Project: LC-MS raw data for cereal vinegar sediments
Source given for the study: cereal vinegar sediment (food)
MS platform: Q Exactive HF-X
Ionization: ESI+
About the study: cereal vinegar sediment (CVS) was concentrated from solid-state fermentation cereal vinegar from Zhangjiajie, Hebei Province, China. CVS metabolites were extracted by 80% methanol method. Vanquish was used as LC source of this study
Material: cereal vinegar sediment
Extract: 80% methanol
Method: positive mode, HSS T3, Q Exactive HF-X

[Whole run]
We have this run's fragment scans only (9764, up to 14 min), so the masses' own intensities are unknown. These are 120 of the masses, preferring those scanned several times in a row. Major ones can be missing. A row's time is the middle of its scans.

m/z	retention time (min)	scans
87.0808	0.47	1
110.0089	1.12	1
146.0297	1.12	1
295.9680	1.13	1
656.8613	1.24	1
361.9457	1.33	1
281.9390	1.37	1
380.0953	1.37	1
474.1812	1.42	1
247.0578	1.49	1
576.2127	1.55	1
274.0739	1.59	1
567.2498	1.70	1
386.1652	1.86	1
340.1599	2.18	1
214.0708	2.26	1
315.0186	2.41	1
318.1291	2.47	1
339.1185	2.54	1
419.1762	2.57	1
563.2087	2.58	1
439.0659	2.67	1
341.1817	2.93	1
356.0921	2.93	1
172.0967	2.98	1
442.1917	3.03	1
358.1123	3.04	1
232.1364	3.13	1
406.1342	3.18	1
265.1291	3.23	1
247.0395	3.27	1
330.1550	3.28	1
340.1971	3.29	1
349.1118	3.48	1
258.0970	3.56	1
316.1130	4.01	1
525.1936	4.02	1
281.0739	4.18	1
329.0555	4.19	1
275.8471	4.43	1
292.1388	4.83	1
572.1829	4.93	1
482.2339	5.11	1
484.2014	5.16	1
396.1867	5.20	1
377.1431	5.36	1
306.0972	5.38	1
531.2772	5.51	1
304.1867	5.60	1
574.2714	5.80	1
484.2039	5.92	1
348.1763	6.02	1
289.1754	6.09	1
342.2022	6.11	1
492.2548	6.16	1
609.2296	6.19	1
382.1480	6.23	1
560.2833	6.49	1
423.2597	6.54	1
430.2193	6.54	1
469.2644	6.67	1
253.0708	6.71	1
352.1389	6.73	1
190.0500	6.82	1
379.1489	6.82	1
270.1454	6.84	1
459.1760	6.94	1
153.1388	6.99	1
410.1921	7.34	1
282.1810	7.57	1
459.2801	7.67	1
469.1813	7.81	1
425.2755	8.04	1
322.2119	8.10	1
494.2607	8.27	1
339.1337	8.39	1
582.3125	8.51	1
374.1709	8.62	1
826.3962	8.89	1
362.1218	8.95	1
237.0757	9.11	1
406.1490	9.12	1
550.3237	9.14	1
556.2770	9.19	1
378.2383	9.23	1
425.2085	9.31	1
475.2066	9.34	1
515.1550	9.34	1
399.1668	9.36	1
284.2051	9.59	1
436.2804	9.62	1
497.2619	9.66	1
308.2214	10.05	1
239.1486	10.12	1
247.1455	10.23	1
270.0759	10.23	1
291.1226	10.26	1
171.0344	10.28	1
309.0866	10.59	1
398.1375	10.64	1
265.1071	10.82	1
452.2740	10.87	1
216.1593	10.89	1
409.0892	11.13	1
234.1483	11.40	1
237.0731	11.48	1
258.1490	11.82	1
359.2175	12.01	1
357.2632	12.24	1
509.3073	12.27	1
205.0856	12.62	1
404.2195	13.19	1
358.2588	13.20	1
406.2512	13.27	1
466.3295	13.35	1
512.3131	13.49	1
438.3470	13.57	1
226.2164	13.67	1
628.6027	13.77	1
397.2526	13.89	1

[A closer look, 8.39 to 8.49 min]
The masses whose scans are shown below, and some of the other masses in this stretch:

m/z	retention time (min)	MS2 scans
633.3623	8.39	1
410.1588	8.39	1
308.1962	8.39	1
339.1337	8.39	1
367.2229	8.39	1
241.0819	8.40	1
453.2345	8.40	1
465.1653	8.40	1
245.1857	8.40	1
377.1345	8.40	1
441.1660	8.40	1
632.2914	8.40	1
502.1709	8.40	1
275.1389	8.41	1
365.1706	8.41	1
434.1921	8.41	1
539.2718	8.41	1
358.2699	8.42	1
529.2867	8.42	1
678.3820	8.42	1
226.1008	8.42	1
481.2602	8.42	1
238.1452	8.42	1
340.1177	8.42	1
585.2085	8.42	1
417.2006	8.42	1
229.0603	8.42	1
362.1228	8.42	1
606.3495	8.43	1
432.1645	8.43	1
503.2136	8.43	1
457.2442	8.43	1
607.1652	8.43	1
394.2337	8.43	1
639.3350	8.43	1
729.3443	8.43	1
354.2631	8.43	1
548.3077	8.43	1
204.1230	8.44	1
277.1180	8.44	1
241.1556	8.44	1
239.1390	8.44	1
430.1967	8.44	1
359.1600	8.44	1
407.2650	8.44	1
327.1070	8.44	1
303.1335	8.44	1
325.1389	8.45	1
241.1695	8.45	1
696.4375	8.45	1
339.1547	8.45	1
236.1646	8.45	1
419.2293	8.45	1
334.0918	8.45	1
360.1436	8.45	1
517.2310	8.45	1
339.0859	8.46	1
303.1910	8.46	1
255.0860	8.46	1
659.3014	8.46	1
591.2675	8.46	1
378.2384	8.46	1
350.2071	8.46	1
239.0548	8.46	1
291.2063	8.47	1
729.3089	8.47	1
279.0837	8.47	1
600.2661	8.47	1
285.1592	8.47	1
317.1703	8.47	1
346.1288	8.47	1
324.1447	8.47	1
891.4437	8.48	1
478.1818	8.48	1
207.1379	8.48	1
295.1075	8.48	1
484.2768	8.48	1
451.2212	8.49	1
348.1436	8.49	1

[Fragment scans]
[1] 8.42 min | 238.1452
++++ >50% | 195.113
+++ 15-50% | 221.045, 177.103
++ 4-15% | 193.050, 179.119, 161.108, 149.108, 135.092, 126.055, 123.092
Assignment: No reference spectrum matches. Formula: undetermined. Small ions: 161.108 C10H13N2+, 126.055 C6H8NO2+.

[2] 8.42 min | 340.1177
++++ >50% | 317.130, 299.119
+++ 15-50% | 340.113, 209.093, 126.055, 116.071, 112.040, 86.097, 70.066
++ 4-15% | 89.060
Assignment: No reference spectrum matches. Formula: undetermined. Small ions: 126.055 C6H8NO2+, 116.071 C5H10NO2+, 112.040 C5H6NO2+, 89.060 C4H9O2+, 86.097 C5H12N+, 70.066 C4H8N+.

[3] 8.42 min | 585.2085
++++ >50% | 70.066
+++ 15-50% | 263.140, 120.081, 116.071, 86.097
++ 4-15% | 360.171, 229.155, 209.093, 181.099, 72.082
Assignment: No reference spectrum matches. Formula: undetermined. Small ions: 120.081 C8H10N+, 116.071 C5H10NO2+, 86.097 C5H12N+, 72.082 C4H10N+, 70.066 C4H8N+.

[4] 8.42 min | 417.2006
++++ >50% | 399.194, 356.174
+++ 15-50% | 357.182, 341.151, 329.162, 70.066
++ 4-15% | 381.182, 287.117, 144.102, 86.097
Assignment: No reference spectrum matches. Formula: undetermined. Mass differences fit 2 H2O to 381.182, C2H4O2 to 357.182. Small ions: 144.102 C7H14NO2+, 86.097 C5H12N+, 70.066 C4H8N+.

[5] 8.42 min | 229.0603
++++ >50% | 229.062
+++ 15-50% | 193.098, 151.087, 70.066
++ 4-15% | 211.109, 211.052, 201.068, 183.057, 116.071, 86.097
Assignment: Ion C12H9N2O3+, likely [M+H]+ of C12H8N2O3; structure open.

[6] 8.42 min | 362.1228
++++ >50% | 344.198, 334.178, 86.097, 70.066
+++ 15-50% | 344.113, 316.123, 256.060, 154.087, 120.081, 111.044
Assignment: Best ion formula, uncertain: C18H20NO7+.
Peak formulas, by exact mass:
m/z 256.060 C11H12O7+•
m/z 154.087 C8H12NO2+
m/z 120.081 C8H10N+
m/z 111.044 C6H7O2+
m/z 86.097 C5H12N+
m/z 70.066 C4H8N+

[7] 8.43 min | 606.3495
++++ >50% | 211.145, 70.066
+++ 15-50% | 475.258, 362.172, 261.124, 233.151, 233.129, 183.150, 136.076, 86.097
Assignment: Ion C30H48N5O8+, likely [M+H]+ of C30H47N5O8; structure open.
Peak formulas, by exact mass:
m/z 475.258 C24H35N4O6+
m/z 362.172 C18H24N3O5+
m/z 261.124 C14H17N2O3+
m/z 233.151 C10H21N2O4+
m/z 233.129 C13H17N2O2+
m/z 211.145 C11H19N2O2+
m/z 183.150 C10H19N2O+
m/z 136.076 C8H10NO+
m/z 86.097 C5H12N+
m/z 70.066 C4H8N+

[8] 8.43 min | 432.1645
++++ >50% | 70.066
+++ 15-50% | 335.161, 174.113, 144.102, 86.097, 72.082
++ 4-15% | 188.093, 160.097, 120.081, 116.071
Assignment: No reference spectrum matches. Formula: undetermined. Small ions: 174.113 C8H16NO3+, 160.097 C7H14NO3+, 144.102 C7H14NO2+, 120.081 C8H10N+, 116.071 C5H10NO2+, 86.097 C5H12N+, 72.082 C4H10N+, 70.066 C4H8N+.

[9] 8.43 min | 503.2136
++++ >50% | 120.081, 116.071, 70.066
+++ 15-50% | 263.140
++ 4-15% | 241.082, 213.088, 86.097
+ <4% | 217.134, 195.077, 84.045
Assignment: Ion formula C24H31N4O8+; adduct and structure open.
Peak formulas, by exact mass:
m/z 263.140 C14H19N2O3+
m/z 241.082 C10H13N2O5+
m/z 213.088 C9H13N2O4+
m/z 120.081 C8H10N+
m/z 116.071 C5H10NO2+
m/z 86.097 C5H12N+
m/z 70.066 C4H8N+

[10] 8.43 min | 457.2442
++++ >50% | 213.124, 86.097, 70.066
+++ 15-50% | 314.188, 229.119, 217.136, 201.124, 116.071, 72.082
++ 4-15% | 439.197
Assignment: Ion C24H33N4O5+, likely [M+H]+ of C24H32N4O5; structure open.
Structure candidates for C24H32N4O5 [M+H]+, most likely first:
O=C(NC(Cc1ccccc1)C(=O)N1CCCC1C(=O)N1CCCC1C(=O)O)C1CCCN1 (in silico) (0.11)
NC(Cc1ccccc1)C(=O)N1CCCC1C(=O)N1CCCC1C(=O)N1CCCC1C(=O)O (in silico) (0.06)
other (0.83)
Peak formulas, by exact mass:
m/z 314.188 C18H24N3O2+
m/z 229.119 C10H17N2O4+
m/z 213.124 C10H17N2O3+
m/z 201.124 C9H17N2O3+
m/z 116.071 C5H10NO2+
m/z 86.097 C5H12N+
m/z 72.082 C4H10N+
m/z 70.066 C4H8N+

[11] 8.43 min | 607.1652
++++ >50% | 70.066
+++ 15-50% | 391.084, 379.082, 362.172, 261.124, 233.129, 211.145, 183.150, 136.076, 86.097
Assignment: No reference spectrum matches. Formula: undetermined. Small ions: 136.076 C8H10NO+, 86.097 C5H12N+, 70.066 C4H8N+.

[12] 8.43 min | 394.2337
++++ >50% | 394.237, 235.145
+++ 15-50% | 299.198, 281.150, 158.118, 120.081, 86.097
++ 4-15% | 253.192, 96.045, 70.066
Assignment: Best ion formula, uncertain: C20H32N3O5+.
Peak formulas, by exact mass:
m/z 394.237 precursor
m/z 299.198 C15H27N2O4+
m/z 281.150 C14H21N2O4+
m/z 253.192 C14H25N2O2+
m/z 235.145 C13H19N2O2+
m/z 158.118 C8H16NO2+
m/z 120.081 C8H10N+
m/z 96.045 C5H6NO+
m/z 86.097 C5H12N+
m/z 70.066 C4H8N+

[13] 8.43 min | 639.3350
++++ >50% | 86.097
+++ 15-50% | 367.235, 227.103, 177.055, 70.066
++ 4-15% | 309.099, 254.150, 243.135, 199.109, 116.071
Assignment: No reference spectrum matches. Formula: undetermined. Small ions: 116.071 C5H10NO2+, 86.097 C5H12N+, 70.066 C4H8N+.

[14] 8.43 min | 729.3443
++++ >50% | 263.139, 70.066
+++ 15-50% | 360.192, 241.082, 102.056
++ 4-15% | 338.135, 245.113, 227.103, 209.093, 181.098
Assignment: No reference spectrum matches. Formula: undetermined. Small ions: 102.056 C4H8NO2+, 70.066 C4H8N+.

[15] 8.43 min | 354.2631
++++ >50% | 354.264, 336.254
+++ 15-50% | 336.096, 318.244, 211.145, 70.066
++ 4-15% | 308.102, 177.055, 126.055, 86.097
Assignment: Best ion formula, uncertain: C20H36NO4+.
Peak formulas, by exact mass:
m/z 354.264 precursor
m/z 336.254 C20H34NO3+
m/z 318.244 C20H32NO2+
m/z 177.055 C10H9O3+
m/z 126.055 C6H8NO2+
m/z 86.097 C5H12N+
m/z 70.066 C4H8N+

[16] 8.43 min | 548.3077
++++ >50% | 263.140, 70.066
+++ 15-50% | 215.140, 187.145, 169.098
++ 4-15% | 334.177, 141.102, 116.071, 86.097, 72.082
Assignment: Ion C27H42N5O7+, likely [M+H]+ of C27H41N5O7; structure open. Class: Polypeptides.
Structure candidates for C27H41N5O7 [M+H]+, most likely first:
CCC(C)C(NC(=O)C(N)C(C)O)C(=O)NC(C)C(=O)N1CCCC1C(=O)NC(Cc1ccccc1)C(=O)O (in silico) (0.05)
CC(C)CC(NC(=O)C(N)C(C)O)C(=O)NC(C)C(=O)N1CCCC1C(=O)NC(Cc1ccccc1)C(=O)O (in silico) (0.05)
other (0.90)
Peak formulas, by exact mass:
m/z 334.177 C17H24N3O4+
m/z 263.140 C14H19N2O3+
m/z 215.140 C10H19N2O3+
m/z 187.145 C9H19N2O2+
m/z 169.098 C8H13N2O2+
m/z 141.102 C7H13N2O+
m/z 116.071 C5H10NO2+
m/z 86.097 C5H12N+
m/z 72.082 C4H10N+
m/z 70.066 C4H8N+

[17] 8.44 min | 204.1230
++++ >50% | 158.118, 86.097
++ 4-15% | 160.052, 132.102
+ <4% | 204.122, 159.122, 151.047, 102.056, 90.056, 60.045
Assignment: Ion formula C9H18NO4+; adduct and structure open. Class: Carboxylic acids and derivatives.
Peak formulas, by exact mass:
m/z 204.122 precursor
m/z 158.118 C8H16NO2+
m/z 132.102 C6H14NO2+
m/z 86.097 C5H12N+

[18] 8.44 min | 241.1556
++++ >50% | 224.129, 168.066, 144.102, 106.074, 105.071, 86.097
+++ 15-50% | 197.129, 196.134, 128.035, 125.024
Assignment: Best ion formula, uncertain: C12H21N2O3+. This scan alone may not settle the call.
Peak formulas, by exact mass:
m/z 224.129 C12H18NO3+
m/z 197.129 C10H17N2O2+
m/z 196.134 C11H18NO2+
m/z 168.066 C8H10NO3+
m/z 144.102 C7H14NO2+
m/z 128.035 C5H6NO3+
m/z 125.024 C6H5O3+
m/z 105.071 C8H9+
m/z 86.097 C5H12N+

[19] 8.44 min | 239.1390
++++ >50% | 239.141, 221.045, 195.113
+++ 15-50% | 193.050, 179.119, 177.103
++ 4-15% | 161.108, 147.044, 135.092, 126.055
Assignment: Ion formula C12H19N2O3+; adduct and structure open.
Peak formulas, by exact mass:
m/z 239.141 precursor
m/z 195.113 C10H15N2O2+
m/z 179.119 C10H15N2O+
m/z 177.103 C10H13N2O+
m/z 161.108 C10H13N2+
m/z 147.044 C9H7O2+
m/z 135.092 C8H11N2+
m/z 126.055 C6H8NO2+

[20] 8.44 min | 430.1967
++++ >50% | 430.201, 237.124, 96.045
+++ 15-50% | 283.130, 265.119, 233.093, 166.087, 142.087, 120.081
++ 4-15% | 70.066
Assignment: Best ion formula, uncertain: C22H28N3O6+.
Peak formulas, by exact mass:
m/z 430.201 precursor
m/z 283.130 C13H19N2O5+
m/z 265.119 C13H17N2O4+
m/z 237.124 C12H17N2O3+
m/z 233.093 C12H13N2O3+
m/z 166.087 C9H12NO2+
m/z 142.087 C7H12NO2+
m/z 120.081 C8H10N+
m/z 96.045 C5H6NO+
m/z 70.066 C4H8N+

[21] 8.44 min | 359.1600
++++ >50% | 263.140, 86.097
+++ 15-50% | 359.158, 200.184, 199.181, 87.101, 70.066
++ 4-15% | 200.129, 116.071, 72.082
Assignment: Best ion formula, uncertain: C19H23N2O5+. This ion alone may not settle the call.
Peak formulas, by exact mass:
m/z 359.158 precursor
m/z 263.140 C14H19N2O3+
m/z 200.129 C10H18NO3+
m/z 116.071 C5H10NO2+
m/z 86.097 C5H12N+
m/z 72.082 C4H10N+
m/z 70.066 C4H8N+

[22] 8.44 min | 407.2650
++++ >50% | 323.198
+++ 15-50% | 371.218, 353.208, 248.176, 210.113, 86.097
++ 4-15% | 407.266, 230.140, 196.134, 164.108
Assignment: Best ion formula, uncertain: C21H35N4O4+.
Peak formulas, by exact mass:
m/z 407.266 precursor
m/z 323.198 C17H27N2O4+
m/z 248.176 C14H22N3O+
m/z 230.140 C11H20NO4+
m/z 210.113 C11H16NO3+
m/z 196.134 C11H18NO2+
m/z 164.108 C10H14NO+
m/z 86.097 C5H12N+

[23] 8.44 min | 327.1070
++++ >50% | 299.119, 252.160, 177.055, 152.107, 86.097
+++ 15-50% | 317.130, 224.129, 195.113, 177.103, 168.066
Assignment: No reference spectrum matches. Formula: undetermined. Small ions: 168.066 C8H10NO3+, 152.107 C9H14NO+, 86.097 C5H12N+.

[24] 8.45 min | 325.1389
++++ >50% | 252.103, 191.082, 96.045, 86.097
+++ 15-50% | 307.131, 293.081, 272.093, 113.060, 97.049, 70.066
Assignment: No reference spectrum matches. Formula: undetermined. Mass differences fit H2O to 307.131. Small ions: 113.060 C6H9O2+, 96.045 C5H6NO+, 86.097 C5H12N+, 70.066 C4H8N+.

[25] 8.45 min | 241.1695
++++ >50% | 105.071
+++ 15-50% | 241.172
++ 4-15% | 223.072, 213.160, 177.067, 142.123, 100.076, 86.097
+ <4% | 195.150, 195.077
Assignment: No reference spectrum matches. Candidate ion formulas, none certain: C16H21N2+, score 0.30. Small ions: 105.071 C8H9+, 86.097 C5H12N+.

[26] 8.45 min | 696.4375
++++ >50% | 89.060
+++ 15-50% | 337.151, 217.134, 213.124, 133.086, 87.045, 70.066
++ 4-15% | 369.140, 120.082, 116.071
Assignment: Best ion formula, uncertain: C30H66NO16+.
Peak formulas, by exact mass:
m/z 369.140 C14H25O11+
m/z 337.151 C14H25O9+
m/z 133.086 C6H13O3+
m/z 89.060 C4H9O2+
m/z 87.045 C4H7O2+

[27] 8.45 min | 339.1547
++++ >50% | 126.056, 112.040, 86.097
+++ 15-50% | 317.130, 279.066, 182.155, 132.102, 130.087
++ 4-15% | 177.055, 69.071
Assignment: Best ion formula, uncertain: C16H23N2O6+.
Structure candidates for C16H22N2O6 [M+H]+, most likely first:
Aziridyl benzoquinone, COCCOC1=C(N2CC2)C(=O)C(OCCOC)=C(N2CC2)C1=O (0.46)
other (0.54)
Peak formulas, by exact mass:
m/z 182.155 C11H20NO+
m/z 177.055 C10H9O3+
m/z 132.102 C6H14NO2+
m/z 130.087 C6H12NO2+
m/z 126.056 C6H8NO2+
m/z 112.040 C5H6NO2+
m/z 86.097 C5H12N+
m/z 69.071 C5H9+

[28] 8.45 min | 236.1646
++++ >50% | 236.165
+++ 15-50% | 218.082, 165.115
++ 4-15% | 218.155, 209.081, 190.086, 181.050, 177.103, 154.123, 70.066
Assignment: Ion C14H22NO2+, likely [M+H]+ of C14H21NO2; structure open.

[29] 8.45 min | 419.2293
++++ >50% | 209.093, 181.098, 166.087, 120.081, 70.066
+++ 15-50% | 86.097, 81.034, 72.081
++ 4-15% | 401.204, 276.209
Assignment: Best ion formula, uncertain: C21H31N4O5+. This ion alone may not settle the call.
Peak formulas, by exact mass:
m/z 276.209 C16H26N3O+
m/z 209.093 C10H13N2O3+
m/z 181.098 C9H13N2O2+
m/z 166.087 C9H12NO2+
m/z 120.081 C8H10N+
m/z 86.097 C5H12N+
m/z 81.034 C5H5O+
m/z 72.081 C4H10N+
m/z 70.066 C4H8N+

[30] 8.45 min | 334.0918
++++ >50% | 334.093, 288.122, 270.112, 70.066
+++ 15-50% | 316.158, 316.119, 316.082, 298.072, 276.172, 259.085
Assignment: Best ion formula, uncertain: C16H16NO7+.

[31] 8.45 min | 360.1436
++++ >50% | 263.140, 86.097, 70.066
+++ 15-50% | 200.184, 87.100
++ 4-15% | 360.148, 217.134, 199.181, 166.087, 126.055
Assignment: Best ion formula, uncertain: C19H22NO6+. The call may need more than this one scan.

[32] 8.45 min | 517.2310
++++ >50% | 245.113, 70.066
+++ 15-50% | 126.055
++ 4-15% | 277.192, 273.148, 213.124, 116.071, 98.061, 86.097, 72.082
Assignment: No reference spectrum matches. Formula: undetermined. Small ions: 126.055 C6H8NO2+, 116.071 C5H10NO2+, 98.061 C5H8NO+, 86.097 C5H12N+, 70.066 C4H8N+.

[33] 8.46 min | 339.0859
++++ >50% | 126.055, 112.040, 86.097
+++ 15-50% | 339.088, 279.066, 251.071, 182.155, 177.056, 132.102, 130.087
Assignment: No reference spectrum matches. Candidate ion formulas, none certain: C11H19N2O8S+, score 0.50. If right, neutral C11H18N2O8S, [M+H]+. Under C11H19N2O8S+: fragment formulas: 279.066 C9H15N2O6S+, 251.071 C8H15N2O5S+, 177.056 C10H9O3+, 132.102 C6H14NO2+, 130.087 C6H12NO2+, 126.055 C6H8NO2+, 112.040 C5H6NO2+, 86.097 C5H12N+. Mass differences fit C2H4O2 to 279.066.

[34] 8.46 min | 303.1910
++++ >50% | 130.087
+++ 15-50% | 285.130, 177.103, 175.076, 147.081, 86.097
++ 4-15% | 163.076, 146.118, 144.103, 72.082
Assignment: Best ion formula, uncertain: C14H27N2O5+. The call may need more than this one scan.
Peak formulas, by exact mass:
m/z 175.076 C11H11O2+
m/z 163.076 C10H11O2+
m/z 147.081 C10H11O+
m/z 146.118 C7H16NO2+
m/z 144.103 C7H14NO2+
m/z 130.087 C6H12NO2+
m/z 86.097 C5H12N+
m/z 72.082 C4H10N+

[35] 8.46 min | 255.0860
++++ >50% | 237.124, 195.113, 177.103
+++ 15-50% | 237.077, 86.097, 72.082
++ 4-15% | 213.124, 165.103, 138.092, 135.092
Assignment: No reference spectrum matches. Formula: undetermined. Mass differences fit H2O to 237.077. Small ions: 135.092 C8H11N2+, 72.082 C4H10N+.

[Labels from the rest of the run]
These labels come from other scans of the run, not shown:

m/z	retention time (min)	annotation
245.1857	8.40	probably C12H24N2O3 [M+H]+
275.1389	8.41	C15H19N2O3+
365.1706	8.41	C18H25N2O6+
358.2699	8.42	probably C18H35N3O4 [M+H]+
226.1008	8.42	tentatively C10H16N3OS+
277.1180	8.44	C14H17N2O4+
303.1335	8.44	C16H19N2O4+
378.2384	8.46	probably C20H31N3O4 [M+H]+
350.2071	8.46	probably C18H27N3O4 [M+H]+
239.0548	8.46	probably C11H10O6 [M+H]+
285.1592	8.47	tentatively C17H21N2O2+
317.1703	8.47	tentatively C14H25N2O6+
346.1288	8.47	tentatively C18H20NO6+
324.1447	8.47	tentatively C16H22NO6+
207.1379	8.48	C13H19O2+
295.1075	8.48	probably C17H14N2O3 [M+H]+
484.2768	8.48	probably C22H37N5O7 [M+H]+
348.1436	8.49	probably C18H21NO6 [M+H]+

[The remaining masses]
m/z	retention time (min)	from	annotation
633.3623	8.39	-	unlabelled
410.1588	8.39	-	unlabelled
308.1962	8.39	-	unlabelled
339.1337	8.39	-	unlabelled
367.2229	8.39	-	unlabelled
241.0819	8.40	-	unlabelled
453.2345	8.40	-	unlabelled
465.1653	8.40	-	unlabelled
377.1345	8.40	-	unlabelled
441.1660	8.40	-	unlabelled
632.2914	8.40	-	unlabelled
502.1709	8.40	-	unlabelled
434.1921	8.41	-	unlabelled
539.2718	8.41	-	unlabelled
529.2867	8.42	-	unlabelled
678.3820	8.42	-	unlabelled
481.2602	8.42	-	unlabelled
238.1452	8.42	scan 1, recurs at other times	unlabelled (perhaps background, or a peak's tail)
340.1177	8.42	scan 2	unlabelled
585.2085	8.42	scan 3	unlabelled
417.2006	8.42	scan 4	unlabelled
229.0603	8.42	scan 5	probably C12H8N2O3 [M+H]+
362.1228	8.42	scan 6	tentatively C18H20NO7+
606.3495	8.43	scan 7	probably C30H47N5O8 [M+H]+
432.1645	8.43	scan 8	unlabelled
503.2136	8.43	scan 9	C24H31N4O8+
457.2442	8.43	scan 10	probably C24H32N4O5 [M+H]+
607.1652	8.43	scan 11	unlabelled
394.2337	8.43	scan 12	tentatively C20H32N3O5+
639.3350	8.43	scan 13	unlabelled
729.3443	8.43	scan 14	unlabelled
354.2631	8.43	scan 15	tentatively C20H36NO4+
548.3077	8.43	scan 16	probably C27H41N5O7 [M+H]+
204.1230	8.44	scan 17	C9H18NO4+
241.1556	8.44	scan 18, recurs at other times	tentatively C12H21N2O3+ (perhaps background, or a peak's tail)
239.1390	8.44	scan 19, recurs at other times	C12H19N2O3+ (perhaps background, or a peak's tail)
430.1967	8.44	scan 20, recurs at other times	tentatively C22H28N3O6+ (perhaps background, or a peak's tail)
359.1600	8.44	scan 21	tentatively C19H23N2O5+
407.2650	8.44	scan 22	tentatively C21H35N4O4+
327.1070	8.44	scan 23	unlabelled
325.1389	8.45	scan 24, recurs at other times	unlabelled (perhaps background, or a peak's tail)
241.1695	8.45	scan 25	unlabelled
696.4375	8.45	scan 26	tentatively C30H66NO16+
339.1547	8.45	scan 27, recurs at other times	tentatively C16H23N2O6+ (perhaps background, or a peak's tail)
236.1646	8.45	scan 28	probably C14H21NO2 [M+H]+
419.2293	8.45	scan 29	tentatively C21H31N4O5+
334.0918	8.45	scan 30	tentatively C16H16NO7+
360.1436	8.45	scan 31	tentatively C19H22NO6+
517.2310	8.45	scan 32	unlabelled
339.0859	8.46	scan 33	unlabelled
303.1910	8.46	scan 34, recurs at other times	tentatively C14H27N2O5+ (perhaps background, or a peak's tail)
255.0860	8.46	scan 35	unlabelled
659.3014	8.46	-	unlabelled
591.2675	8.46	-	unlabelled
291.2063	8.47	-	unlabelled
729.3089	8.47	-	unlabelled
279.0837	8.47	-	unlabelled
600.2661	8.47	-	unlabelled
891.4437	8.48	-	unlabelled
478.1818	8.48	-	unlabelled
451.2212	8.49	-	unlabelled